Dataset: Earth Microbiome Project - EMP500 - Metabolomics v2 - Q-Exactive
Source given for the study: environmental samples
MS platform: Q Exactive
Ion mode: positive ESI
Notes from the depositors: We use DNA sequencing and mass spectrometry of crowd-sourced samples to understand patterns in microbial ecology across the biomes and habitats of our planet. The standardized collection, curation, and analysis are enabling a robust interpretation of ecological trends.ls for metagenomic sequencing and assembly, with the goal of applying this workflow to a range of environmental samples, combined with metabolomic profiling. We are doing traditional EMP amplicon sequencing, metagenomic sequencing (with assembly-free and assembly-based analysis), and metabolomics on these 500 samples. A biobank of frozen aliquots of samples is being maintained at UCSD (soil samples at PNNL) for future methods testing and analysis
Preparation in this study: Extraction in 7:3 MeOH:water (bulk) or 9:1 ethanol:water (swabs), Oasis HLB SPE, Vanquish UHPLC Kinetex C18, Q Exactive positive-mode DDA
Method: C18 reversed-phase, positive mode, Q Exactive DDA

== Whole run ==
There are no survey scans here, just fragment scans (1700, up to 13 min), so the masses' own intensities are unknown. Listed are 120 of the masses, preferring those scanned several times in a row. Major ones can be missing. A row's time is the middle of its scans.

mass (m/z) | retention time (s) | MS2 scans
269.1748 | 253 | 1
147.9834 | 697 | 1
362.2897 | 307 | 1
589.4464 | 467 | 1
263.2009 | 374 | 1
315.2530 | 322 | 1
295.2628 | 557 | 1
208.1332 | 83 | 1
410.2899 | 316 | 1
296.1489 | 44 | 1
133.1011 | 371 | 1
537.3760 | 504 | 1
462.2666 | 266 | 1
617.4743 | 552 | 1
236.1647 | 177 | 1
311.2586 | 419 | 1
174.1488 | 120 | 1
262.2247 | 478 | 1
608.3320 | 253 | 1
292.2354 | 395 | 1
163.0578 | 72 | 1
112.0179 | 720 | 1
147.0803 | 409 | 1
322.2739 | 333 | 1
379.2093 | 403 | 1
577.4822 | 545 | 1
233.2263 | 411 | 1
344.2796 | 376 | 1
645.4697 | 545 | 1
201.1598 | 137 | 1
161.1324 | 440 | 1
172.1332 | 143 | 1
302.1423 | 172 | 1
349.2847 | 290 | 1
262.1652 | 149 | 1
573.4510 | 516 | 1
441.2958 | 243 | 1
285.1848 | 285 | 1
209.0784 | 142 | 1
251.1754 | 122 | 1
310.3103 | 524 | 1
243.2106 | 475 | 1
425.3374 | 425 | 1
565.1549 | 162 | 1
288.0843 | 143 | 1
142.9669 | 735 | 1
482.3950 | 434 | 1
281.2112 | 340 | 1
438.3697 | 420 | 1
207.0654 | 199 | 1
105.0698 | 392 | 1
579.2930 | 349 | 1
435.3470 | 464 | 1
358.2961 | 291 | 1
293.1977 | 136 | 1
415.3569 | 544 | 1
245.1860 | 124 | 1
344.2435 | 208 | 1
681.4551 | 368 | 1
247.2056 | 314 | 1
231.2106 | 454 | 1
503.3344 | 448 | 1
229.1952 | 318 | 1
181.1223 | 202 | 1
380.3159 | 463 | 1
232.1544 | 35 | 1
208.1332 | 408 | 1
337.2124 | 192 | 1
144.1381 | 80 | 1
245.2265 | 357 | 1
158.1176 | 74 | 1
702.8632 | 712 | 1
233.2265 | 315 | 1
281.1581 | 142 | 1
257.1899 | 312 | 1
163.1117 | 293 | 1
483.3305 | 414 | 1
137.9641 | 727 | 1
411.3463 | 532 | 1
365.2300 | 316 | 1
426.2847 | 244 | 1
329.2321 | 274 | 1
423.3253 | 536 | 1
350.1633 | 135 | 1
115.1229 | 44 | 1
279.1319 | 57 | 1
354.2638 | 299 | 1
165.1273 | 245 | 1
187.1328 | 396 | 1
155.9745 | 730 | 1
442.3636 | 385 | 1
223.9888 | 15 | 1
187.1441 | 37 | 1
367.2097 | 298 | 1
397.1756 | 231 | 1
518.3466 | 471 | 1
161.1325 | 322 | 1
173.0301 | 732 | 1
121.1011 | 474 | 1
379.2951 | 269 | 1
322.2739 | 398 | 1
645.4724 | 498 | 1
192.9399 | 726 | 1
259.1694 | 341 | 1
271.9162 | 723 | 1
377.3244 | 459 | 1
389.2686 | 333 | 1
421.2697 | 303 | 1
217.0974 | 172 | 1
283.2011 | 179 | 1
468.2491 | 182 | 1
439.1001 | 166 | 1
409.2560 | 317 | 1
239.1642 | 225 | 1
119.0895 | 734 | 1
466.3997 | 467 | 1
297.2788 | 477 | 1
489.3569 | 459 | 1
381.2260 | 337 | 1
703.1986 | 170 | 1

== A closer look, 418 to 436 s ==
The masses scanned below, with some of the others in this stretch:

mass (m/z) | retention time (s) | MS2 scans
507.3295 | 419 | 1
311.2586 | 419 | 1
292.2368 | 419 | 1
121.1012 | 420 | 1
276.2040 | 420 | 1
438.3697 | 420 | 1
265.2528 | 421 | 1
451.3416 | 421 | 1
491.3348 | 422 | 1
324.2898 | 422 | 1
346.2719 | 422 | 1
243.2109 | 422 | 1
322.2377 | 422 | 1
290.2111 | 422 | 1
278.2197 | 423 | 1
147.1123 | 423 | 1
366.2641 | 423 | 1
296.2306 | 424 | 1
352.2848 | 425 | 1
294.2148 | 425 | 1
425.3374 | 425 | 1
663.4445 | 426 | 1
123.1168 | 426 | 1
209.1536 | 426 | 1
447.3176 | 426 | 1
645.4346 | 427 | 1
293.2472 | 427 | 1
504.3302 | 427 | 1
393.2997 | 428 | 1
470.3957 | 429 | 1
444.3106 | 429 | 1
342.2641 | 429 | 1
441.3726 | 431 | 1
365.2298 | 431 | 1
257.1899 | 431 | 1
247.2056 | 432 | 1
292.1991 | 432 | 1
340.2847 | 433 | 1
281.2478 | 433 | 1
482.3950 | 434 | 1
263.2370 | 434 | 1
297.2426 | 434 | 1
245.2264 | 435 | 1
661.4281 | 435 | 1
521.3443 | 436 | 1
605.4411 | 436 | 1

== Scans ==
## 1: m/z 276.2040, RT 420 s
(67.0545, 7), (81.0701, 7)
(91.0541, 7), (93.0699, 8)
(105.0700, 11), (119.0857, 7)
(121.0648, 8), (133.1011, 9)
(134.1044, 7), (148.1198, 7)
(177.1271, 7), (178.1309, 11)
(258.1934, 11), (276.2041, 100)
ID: Mass differences fit H2O to 258.1934. Ion formula probably C18H27O2+. The selected precursor is its M+1 isotope peak.

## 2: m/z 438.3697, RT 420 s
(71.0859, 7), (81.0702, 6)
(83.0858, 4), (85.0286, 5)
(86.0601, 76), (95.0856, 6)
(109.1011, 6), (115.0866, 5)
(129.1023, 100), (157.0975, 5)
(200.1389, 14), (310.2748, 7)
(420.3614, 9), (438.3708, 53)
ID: Fragments with one fitting formula: 129.1023 C6H13N2O+, 95.0856 C7H11+, 86.0601 C4H8NO+, 81.0702 C6H9+, 71.0859 C5H11+. Ranked ion formulas (unconfirmed): C25H48N3O3+ 0.76. Top candidate: [M+H]+ of C25H47N3O3. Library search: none.

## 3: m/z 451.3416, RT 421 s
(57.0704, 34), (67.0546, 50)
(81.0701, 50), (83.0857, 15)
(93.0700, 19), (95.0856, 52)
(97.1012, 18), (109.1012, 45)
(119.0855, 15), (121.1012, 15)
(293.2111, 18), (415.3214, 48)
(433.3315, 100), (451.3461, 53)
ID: Assigned product ions: 433.3315 C27H45O4+, 95.0856 C7H11+. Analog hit: Isomuronic acid | CC(=O)CCCCCCCCCCCCCC1OC(=O)C(C)=C1C(=O)O | [M+H]+ | delta +84.0939 | +C6H12. Likely C27H46O5, observed as [M+H]+. The scaffold is a hypothesis.

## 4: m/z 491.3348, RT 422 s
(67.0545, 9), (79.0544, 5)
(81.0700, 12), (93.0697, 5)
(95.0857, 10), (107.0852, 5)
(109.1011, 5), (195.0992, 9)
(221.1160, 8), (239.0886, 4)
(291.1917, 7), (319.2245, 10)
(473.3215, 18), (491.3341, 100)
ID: Fragments with one fitting formula: 109.1011 C8H13+, 107.0852 C8H11+, 95.0857 C7H11+, 81.0700 C6H9+, 67.0545 C5H7+. No confident formula. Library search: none.

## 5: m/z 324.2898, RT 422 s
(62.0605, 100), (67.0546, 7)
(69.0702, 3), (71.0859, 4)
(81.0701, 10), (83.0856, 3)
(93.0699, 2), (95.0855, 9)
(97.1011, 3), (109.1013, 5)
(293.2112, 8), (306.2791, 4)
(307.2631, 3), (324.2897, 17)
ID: Fragment formulas: 306.2791 C20H36NO+, 109.1013 C8H13+, 95.0855 C7H11+, 81.0701 C6H9+, 67.0546 C5H7+, 62.0605 C2H8NO+. Lipid NAE 18:2 (C20H37NO2, [M+H]+); chains and positions are not fixed.

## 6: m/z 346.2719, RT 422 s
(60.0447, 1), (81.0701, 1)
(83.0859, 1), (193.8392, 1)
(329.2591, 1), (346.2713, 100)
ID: Comes out with scan 5, and together they fit one molecule, C20H37NO2, as [M+H]+ there and [M+Na]+ here. Tentatively the lipid NAE 18:2 (C20H37NO2, [M+Na]+). Another ion of the same compound would help confirm this.

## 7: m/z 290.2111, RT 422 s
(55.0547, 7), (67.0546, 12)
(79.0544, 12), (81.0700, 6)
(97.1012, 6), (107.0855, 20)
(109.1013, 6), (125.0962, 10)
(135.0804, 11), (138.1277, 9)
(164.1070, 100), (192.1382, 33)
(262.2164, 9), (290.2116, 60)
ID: Composition C18H28NO2+; not identified further.

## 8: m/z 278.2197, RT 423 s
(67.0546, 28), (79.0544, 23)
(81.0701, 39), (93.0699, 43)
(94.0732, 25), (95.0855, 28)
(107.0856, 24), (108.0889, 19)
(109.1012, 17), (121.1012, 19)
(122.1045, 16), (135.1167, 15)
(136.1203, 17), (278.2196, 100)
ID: Composition C18H29O2+; not identified further. Class: Fatty Acyls. The selected precursor is its M+1 isotope peak.

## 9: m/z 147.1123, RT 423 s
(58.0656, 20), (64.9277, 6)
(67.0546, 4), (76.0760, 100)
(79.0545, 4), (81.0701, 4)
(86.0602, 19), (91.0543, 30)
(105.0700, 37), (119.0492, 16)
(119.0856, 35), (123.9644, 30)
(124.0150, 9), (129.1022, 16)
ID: Mass differences fit H2O to 129.1022. Fragments with one fitting formula: 129.1022 C6H13N2O+, 86.0602 C4H8NO+, 76.0760 C3H10NO+, 58.0656 C3H8N+. No confident formula. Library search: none.

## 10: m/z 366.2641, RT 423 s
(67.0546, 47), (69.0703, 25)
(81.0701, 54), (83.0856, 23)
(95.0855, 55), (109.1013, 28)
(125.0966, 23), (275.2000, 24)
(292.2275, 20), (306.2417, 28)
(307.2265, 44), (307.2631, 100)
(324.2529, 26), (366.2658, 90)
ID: Composition C21H36NO4+; not identified further.

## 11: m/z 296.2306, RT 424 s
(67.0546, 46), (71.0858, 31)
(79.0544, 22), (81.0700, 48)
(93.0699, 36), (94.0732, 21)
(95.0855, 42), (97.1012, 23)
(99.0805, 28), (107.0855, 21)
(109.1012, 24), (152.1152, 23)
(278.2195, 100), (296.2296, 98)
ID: Mass differences fit H2O to 278.2195. Composition C18H31O3+; not identified further. Class: Fatty Acyls. The selected precursor is its M+1 isotope peak.

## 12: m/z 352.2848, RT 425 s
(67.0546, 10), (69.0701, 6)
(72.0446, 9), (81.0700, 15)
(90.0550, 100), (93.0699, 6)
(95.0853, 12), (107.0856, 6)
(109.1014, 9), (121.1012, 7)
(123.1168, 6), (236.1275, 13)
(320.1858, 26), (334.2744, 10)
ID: [M+H]+ of C21H37NO3. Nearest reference: FA 18:2 amide of alanine; the fit is partial. The chain is known only by its carbons and double bonds. Class: N-acyl amide.

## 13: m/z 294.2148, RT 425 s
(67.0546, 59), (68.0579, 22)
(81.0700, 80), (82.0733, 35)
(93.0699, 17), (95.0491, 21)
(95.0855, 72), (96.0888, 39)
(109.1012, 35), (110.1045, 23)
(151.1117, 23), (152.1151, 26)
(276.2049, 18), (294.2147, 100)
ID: Mass differences fit H2O to 276.2049. Composition C18H29O3+; not identified further. The selected precursor is its M+1 isotope peak.

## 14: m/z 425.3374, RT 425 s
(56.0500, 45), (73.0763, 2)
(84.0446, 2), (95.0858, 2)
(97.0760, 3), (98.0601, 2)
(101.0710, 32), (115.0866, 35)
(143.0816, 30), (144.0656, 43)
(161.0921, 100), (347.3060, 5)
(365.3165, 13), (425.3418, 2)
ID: Likely formula C24H44N2O4 ([M+H]+, ion C24H45N2O4+). Class: Carboxylic acids and derivatives.

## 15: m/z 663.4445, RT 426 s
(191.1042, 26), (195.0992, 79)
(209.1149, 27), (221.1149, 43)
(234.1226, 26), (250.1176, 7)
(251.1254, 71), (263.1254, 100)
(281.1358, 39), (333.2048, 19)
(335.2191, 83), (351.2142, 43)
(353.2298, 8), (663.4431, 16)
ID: Likely formula C36H64O9 ([M+Na]+, ion C36H64NaO9+).

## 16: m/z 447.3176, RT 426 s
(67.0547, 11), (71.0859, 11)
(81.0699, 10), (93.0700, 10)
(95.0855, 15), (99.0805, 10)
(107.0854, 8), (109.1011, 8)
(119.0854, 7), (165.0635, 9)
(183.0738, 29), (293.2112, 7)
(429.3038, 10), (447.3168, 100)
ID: Elutes with scan 14, and the two masses fit one molecule, C24H44N2O4, as [M+H]+ there and [M+Na]+ here. That would make the ion C24H44N2NaO4+.

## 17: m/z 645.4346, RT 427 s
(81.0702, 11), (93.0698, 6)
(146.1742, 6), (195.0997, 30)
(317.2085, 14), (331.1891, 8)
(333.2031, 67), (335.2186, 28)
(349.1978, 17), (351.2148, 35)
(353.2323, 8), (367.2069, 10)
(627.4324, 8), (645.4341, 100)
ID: Likely formula C36H62O8 ([M+Na]+, ion C36H62NaO8+).
Possible structures for C36H62O8 [M+Na]+ (probability): CCCCCC1OC1CC1OC1CCCCCCCC(=O)OOC(=O)CCCCCCCC1OC1CC1OC1CCCCC (in silico), p=0.07; CCCCCC(=CCC=CCCCCCCCC(=O)OC(CCCCCCC=CCC=C(CCCCC)OO)C(=O)O)OO, p=0.05; CCCCCC(C=CC=CCCCCCCCC(=O)OOC(=O)CCCCCCCC=CC=CC(CCCCC)OO)OO (in silico), p=0.03; none of these, p=0.85

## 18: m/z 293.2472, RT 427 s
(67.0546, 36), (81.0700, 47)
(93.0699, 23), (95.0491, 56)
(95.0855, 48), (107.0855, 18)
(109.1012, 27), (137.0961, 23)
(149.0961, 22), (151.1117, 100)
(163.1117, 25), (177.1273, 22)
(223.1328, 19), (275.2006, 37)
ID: Composition C19H33O2+; not identified further.

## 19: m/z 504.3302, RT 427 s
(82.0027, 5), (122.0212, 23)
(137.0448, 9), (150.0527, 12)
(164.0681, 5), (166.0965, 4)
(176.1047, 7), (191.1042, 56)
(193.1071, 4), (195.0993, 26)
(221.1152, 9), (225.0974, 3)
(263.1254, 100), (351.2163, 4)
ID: Ion formula probably C27H47NNaO6+. This scan alone may not settle the call.

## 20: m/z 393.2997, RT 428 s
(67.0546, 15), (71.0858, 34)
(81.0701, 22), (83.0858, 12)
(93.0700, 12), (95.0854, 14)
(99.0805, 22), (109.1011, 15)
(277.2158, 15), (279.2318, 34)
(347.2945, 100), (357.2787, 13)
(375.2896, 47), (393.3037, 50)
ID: Composition C24H41O4+; not identified further.

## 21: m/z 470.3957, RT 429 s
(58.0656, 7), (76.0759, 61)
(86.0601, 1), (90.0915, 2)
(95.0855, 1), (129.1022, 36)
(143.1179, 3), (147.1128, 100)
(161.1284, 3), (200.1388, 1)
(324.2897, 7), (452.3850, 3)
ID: Ion formula probably C26H52N3O4+.

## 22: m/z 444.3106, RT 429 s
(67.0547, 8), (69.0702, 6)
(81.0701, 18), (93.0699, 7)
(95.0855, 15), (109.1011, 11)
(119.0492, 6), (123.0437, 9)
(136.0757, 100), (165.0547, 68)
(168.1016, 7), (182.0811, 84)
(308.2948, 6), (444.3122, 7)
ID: Tentatively the lipid FA 18:2 amide of tyrosine (C27H41NO4, [M+H]+).

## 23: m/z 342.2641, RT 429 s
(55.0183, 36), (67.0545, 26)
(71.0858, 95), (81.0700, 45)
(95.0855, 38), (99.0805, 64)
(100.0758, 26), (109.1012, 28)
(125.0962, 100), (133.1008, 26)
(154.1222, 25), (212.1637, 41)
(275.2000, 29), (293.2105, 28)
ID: Composition C19H36NO4+; not identified further.

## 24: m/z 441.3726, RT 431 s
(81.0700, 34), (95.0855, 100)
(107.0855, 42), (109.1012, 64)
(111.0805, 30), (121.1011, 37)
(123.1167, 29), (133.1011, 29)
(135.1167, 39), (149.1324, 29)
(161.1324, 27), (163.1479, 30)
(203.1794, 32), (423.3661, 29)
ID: Composition C30H49O2+; not identified further.

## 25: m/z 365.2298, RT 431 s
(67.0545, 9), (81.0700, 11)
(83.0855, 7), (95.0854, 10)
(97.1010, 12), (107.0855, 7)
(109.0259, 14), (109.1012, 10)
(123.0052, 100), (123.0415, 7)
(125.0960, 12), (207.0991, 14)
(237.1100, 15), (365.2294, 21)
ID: Composition C19H34NaO5+; not identified further. Another ion of the same compound would help confirm this.

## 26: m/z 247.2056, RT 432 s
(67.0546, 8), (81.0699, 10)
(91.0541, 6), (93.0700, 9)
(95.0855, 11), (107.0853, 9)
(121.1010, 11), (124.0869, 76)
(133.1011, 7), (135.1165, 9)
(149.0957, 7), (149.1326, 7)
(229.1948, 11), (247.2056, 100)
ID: Mass differences fit H2O to 229.1948. Composition C17H27O+; not identified further.

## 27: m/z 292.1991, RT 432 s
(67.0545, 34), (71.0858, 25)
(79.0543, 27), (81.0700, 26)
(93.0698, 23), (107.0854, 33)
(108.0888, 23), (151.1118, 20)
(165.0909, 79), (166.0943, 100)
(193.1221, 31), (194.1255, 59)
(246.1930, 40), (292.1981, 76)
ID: Mass differences fit CH2O2 to 246.1930. Ion formula probably C18H27O3+. The selected precursor is its M+1 isotope peak.

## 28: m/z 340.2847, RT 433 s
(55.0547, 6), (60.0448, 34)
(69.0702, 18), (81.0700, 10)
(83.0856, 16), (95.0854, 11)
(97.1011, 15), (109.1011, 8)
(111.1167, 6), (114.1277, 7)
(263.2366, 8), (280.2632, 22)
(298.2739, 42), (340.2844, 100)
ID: Likely formula C20H37NO3 ([M+H]+, ion C20H38NO3+). Class: Fatty Acyls.

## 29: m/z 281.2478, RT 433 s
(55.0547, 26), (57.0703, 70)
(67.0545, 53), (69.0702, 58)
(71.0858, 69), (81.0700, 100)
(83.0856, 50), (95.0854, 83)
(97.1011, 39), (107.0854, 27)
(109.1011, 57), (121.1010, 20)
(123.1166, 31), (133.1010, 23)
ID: Composition C18H33O2+; not identified further. Class: Fatty Acyls.

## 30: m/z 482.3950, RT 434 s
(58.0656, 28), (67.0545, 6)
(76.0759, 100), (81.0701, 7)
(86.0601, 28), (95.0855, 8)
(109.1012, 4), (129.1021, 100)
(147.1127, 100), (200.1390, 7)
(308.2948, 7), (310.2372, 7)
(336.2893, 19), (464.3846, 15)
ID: Ion C27H52N3O4+; neutral C27H51N3O4, RDBE 4; structure open.

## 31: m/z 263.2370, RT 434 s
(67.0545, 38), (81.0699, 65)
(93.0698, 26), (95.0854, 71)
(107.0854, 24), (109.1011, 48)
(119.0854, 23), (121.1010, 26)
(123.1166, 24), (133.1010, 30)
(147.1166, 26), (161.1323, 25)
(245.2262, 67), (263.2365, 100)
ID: Composition C18H31O+; not identified further. Class: Fatty Acyls.

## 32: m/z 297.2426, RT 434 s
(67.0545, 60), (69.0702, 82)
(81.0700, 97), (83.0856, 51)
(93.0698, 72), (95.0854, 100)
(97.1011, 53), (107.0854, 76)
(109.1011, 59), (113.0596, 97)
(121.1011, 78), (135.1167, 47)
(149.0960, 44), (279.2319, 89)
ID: Mass differences fit H2O to 279.2319. Tentatively the lipid FA 18:2;O (C18H32O3, [M+H]+).

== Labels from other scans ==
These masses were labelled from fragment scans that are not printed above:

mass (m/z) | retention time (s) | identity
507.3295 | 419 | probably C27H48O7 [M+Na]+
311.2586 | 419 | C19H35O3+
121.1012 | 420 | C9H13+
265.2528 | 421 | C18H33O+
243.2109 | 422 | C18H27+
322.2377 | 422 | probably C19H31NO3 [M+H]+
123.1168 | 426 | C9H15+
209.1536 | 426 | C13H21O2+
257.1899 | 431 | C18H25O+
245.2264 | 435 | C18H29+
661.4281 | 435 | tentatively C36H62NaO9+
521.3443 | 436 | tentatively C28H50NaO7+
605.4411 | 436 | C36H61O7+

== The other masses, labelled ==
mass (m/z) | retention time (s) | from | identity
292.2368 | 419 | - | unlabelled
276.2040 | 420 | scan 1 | perhaps an isotope peak of C18H27O2+
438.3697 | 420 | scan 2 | unlabelled
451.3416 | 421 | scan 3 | probably C27H46O5 [M+H]+
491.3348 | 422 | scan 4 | unlabelled
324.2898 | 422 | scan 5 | NAE 18:2, C20H37NO2 [M+H]+
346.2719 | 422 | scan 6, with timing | probably [M+Na]+ of the molecule that gives 324.2898 (NAE 18:2)
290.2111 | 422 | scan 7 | C18H28NO2+
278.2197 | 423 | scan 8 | perhaps an isotope peak of C18H29O2+
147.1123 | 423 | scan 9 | unlabelled
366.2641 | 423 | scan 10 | C21H36NO4+
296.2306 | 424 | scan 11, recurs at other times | perhaps an isotope peak of C18H31O3+ (perhaps background, or a peak's tail)
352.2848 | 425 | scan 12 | tentatively FA 18:2 amide of alanine or an isomer, C21H37NO3 [M+H]+
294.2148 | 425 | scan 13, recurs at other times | perhaps an isotope peak of C18H29O3+ (perhaps background, or a peak's tail)
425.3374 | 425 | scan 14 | probably C24H44N2O4 [M+H]+
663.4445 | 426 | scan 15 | probably C36H64O9 [M+Na]+
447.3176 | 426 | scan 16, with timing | probably [M+Na]+ of the molecule that gives 425.3374 (C24H44N2O4)
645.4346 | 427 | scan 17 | probably C36H62O8 [M+Na]+
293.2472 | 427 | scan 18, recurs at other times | C19H33O2+ (perhaps background, or a peak's tail)
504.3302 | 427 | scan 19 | tentatively C27H47NNaO6+
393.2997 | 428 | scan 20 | C24H41O4+
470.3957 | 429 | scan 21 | tentatively C26H52N3O4+
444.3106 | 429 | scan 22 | tentatively FA 18:2 amide of tyrosine, C27H41NO4 [M+H]+
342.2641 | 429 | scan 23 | C19H36NO4+
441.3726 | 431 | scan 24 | C30H49O2+
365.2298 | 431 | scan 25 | probably C19H34NaO5+
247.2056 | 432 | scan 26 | C17H27O+
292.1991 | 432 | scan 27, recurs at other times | perhaps an isotope peak of C18H27O3+ (perhaps background, or a peak's tail)
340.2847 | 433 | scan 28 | probably C20H37NO3 [M+H]+
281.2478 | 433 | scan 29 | C18H33O2+
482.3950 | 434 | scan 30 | C27H52N3O4+
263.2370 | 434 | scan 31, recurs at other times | C18H31O+ (perhaps background, or a peak's tail)
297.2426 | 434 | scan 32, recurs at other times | tentatively FA 18:2;O, C18H32O3 [M+H]+ (perhaps background, or a peak's tail)

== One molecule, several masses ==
- At 422 s, 2 masses probably come from one molecule, NAE 18:2 (C20H37NO2): 324.2898 [M+H]+ and 346.2719 [M+Na]+.
- At 425 s, 2 masses probably come from one molecule, C24H44N2O4: 425.3374 [M+H]+ and 447.3176 [M+Na]+.